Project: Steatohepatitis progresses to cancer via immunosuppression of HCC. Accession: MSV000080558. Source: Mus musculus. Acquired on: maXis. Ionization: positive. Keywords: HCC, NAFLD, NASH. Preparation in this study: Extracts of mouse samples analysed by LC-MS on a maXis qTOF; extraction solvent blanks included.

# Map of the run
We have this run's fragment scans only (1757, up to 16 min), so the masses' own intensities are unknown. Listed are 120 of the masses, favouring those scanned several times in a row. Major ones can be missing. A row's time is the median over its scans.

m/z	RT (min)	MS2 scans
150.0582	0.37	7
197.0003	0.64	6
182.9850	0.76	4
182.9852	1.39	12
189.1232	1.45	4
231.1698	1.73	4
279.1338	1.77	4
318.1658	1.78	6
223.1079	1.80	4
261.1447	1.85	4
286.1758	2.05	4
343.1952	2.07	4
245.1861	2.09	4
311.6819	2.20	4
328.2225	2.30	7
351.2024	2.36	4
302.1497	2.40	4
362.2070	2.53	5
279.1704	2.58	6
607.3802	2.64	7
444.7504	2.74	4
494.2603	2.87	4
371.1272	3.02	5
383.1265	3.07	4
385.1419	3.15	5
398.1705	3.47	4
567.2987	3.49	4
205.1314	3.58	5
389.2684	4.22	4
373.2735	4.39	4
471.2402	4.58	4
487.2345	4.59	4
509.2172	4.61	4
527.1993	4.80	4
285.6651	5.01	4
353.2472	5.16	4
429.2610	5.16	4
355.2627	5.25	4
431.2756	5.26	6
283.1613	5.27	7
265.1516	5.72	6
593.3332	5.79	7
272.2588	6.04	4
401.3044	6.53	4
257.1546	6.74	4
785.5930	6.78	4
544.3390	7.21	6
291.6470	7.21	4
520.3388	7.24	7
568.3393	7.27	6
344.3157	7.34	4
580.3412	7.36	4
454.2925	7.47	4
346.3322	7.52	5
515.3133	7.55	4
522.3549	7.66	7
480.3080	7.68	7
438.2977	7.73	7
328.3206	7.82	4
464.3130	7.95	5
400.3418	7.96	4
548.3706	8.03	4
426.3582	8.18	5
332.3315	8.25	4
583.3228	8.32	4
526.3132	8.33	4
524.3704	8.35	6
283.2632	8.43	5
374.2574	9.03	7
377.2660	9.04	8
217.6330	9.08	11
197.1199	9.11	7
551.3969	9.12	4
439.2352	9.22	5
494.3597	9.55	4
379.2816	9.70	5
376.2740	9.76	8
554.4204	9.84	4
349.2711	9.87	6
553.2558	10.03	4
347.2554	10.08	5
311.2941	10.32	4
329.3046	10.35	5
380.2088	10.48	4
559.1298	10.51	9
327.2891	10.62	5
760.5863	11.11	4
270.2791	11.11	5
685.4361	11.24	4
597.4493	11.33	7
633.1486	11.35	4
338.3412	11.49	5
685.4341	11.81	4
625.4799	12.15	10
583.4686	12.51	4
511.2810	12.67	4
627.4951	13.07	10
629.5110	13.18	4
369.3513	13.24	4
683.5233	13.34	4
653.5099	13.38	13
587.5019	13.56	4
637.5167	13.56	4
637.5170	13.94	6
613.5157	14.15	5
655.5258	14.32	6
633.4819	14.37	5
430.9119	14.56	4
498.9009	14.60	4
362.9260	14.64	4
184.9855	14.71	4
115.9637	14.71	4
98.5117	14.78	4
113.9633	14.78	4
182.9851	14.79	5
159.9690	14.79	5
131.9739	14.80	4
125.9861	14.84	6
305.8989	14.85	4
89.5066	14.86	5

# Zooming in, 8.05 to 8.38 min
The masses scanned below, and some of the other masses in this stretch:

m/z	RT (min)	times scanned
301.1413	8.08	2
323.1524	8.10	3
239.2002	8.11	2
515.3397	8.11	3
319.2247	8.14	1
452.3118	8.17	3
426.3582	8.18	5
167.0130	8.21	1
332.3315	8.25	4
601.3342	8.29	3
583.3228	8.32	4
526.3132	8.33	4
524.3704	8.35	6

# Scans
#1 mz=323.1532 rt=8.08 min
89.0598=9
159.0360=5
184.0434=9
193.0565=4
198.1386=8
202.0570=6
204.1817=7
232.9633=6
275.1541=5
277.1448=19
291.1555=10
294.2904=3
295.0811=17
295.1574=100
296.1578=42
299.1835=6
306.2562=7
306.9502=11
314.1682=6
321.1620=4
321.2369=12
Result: Precursor loses CO to 295.1574. Fragments with one fitting formula: 89.0598 C4H9O2+.

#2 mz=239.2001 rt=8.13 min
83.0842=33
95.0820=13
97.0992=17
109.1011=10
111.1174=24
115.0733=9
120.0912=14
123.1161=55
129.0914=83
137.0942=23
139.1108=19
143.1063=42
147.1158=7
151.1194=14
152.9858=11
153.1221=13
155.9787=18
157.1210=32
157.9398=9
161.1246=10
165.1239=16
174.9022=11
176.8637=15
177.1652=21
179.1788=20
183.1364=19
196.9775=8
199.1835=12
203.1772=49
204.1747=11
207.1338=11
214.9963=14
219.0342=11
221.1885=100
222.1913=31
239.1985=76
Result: Composition C15H27O2+; not identified further. A better scan would help confirm this.

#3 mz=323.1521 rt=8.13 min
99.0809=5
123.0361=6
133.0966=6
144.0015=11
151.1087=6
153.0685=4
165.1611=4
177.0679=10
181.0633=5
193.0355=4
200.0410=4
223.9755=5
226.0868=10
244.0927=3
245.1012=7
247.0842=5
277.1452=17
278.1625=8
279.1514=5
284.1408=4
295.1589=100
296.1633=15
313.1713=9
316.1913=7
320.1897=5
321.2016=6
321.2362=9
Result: Precursor loses CH2O2 to 277.1452. Fragments with one fitting formula: 133.0966 C5H13N2O2+.

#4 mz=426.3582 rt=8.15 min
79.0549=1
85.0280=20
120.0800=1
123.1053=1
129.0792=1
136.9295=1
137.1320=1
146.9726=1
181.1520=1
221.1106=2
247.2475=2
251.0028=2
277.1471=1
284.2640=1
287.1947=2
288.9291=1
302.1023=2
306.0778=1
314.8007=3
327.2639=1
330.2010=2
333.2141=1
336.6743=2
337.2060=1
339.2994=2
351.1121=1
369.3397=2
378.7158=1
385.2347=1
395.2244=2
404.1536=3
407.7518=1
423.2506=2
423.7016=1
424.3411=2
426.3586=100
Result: Ion formula probably C25H48NO4+. Confidence 0.57.
Peak formulas, by exact mass: m/z 79.0549 C6H7+; m/z 85.0280 C4H5O2+; m/z 120.0800 C8H10N+; m/z 137.1320 C10H17+; m/z 426.3586 C25H48NO4+ (precursor)

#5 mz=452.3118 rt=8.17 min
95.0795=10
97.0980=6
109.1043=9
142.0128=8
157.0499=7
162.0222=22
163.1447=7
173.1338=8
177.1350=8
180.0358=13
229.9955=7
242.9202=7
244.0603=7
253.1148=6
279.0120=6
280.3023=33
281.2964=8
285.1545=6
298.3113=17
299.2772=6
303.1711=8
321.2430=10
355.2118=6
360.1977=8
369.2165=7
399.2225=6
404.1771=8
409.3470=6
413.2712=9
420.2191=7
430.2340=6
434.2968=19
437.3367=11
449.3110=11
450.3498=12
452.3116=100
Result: Ion formula probably C22H47NO6P+. A better scan would help confirm this.

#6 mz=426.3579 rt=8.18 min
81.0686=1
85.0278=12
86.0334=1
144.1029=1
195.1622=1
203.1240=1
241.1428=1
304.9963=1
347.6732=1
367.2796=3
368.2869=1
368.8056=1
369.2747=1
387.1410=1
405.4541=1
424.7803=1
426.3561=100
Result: Composition C25H48NO4+; not identified further. A better scan would help confirm this. Confidence 0.96.
Peak formulas, by exact mass: m/z 85.0278 C4H5O2+; m/z 241.1428 C13H21O4+; m/z 426.3561 C25H48NO4+ (precursor)

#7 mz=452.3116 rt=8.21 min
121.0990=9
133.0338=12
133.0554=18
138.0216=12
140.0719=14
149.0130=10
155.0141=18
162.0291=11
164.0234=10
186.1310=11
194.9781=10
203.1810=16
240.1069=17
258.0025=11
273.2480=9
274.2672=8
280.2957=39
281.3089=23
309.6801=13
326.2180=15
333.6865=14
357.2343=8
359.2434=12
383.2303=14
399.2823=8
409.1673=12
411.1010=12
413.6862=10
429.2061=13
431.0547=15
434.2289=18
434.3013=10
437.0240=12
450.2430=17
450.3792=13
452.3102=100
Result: Ion formula probably C22H47NO6P+. A better scan would help confirm this.

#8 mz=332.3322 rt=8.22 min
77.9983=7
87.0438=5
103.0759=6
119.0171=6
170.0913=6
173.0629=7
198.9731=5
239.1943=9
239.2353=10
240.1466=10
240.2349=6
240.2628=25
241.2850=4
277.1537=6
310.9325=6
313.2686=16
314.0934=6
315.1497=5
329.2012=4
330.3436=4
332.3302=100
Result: Composition C23H42N+; not identified further. A better scan would help confirm this.

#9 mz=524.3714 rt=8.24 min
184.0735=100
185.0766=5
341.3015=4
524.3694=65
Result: Composition C26H55NO7P+; not identified further. A better scan would help confirm this. Confidence 0.96.
Peak formulas, by exact mass: m/z 184.0735 C5H15NO4P+; m/z 524.3694 C26H55NO7P+ (precursor)

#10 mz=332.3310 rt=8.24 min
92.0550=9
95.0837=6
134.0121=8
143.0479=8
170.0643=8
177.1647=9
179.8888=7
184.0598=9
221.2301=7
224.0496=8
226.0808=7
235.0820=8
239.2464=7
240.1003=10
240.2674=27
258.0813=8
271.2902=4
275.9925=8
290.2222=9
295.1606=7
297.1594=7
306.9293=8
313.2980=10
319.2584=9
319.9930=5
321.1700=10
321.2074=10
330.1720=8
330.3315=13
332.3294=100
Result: Tentatively Benzyl-dimethyl-tetradecylammonium, CCCCCCCCCCCCCC[N+](C)(C)Cc1ccccc1 or a related isomer (C23H42N, [M]+).

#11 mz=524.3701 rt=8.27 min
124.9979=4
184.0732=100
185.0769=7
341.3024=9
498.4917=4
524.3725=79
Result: Composition C26H55NO7P+; not identified further. A better scan would help confirm this. Confidence 0.96.
Peak formulas, by exact mass: m/z 184.0732 C5H15NO4P+; m/z 341.3024 C21H41O3+; m/z 524.3725 C26H55NO7P+ (precursor)

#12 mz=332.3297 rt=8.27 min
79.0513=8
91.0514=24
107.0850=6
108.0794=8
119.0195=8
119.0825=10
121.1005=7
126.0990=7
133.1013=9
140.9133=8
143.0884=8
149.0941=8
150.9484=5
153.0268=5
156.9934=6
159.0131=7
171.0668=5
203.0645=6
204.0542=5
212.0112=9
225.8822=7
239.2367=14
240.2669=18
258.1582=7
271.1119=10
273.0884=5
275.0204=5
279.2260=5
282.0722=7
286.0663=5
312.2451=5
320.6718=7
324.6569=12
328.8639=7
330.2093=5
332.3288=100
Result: Ion formula probably C23H42N+.

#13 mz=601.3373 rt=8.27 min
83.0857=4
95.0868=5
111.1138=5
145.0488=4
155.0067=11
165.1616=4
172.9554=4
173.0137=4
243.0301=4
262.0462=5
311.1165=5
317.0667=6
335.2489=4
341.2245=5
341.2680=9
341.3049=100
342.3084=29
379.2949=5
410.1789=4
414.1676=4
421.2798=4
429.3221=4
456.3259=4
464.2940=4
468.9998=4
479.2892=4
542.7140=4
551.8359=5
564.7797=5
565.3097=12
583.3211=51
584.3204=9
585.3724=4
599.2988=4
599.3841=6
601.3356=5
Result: Probably LPI 18:0, C27H53O12P, as [M+H]+. Confidence 0.72.
Peak formulas, by exact mass: m/z 145.0488 C6H9O4+; m/z 341.2680 C20H37O4+; m/z 341.3049 C21H41O3+; m/z 379.2949 C20H44O4P+; m/z 565.3097 C27H50O10P+; m/z 583.3211 C27H52O11P+; m/z 601.3356 C27H54O12P+ (precursor)

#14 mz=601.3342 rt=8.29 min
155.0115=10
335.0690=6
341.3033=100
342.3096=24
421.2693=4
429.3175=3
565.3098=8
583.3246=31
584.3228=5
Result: Probably LPI 18:0, C27H53O12P, as [M+H]+. Confidence 0.77.
Peak formulas, by exact mass: m/z 341.3033 C21H41O3+; m/z 565.3098 C27H50O10P+; m/z 583.3246 C27H52O11P+

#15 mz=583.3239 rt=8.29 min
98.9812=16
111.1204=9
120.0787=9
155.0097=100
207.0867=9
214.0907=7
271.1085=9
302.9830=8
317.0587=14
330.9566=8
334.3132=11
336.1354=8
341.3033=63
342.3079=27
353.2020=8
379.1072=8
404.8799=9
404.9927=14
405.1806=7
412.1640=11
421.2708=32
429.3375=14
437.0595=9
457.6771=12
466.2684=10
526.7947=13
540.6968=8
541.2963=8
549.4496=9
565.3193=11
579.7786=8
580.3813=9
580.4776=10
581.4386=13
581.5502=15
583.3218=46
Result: Elutes with scan 13, and the two masses fit one molecule, C27H53O12P, as [M+H]+ there and [M+H-H2O]+ here. Going by this scan only: Ion formula probably C32H48NaO8+. Confidence 0.59.
Peak formulas, by exact mass: m/z 207.0867 C8H15O6+; m/z 341.3033 C21H41O3+; m/z 421.2708 C26H38NaO3+; m/z 429.3375 C28H45O3+; m/z 583.3218 C32H48NaO8+ (precursor)

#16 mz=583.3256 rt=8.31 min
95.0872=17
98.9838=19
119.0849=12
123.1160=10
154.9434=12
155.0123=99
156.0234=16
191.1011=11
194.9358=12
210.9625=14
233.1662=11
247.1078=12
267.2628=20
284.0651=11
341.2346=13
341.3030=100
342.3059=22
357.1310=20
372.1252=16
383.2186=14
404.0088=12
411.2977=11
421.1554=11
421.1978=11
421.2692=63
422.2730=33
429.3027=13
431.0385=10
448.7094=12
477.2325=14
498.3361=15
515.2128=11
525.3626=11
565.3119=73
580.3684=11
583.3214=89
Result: Elutes with scan 13, and together they fit one molecule, C27H53O12P, as [M+H]+ there and [M+H-H2O]+ here. Probably LPI 18:0, C27H53O12P, as [M+H-H2O]+. A better scan would help confirm this. Confidence 0.77.
Peak formulas, by exact mass: m/z 98.9838 H4O4P+; m/z 119.0849 C9H11+; m/z 123.1160 C9H15+; m/z 210.9625 C4H4O8P+; m/z 247.1078 C11H20O4P+; m/z 341.3030 C21H41O3+; m/z 357.1310 C13H26O9P+; m/z 383.2186 C17H36O7P+; m/z 421.1978 C19H34O8P+; m/z 421.2692 C21H42O6P+; m/z 565.3119 C27H50O10P+; m/z 583.3214 C27H52O11P+ (precursor)

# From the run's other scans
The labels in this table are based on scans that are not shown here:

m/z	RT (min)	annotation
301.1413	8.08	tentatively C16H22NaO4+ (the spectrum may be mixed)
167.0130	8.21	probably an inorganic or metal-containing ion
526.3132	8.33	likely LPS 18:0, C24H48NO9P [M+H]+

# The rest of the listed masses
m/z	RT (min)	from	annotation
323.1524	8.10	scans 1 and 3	unlabelled
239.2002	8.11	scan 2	probably C15H27O2+
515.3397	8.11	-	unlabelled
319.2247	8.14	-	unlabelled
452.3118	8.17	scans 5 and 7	tentatively C22H47NO6P+
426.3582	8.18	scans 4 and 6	tentatively C25H48NO4+
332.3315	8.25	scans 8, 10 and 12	tentatively Benzyl-dimethyl-tetradecylammonium or an isomer, C23H42N [M]+, usually a lab contaminant
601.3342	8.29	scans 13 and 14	likely LPI 18:0, C27H53O12P [M+H]+
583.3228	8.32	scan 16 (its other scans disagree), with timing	probably [M+H-H2O]+ of the molecule that gives 601.3342 (likely LPI 18:0)
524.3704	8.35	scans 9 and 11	probably C26H55NO7P+

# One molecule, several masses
- At 8.29 min, 2 masses probably come from one molecule, likely LPI 18:0 (C27H53O12P): 601.3342 [M+H]+ and 583.3228 [M+H-H2O]+.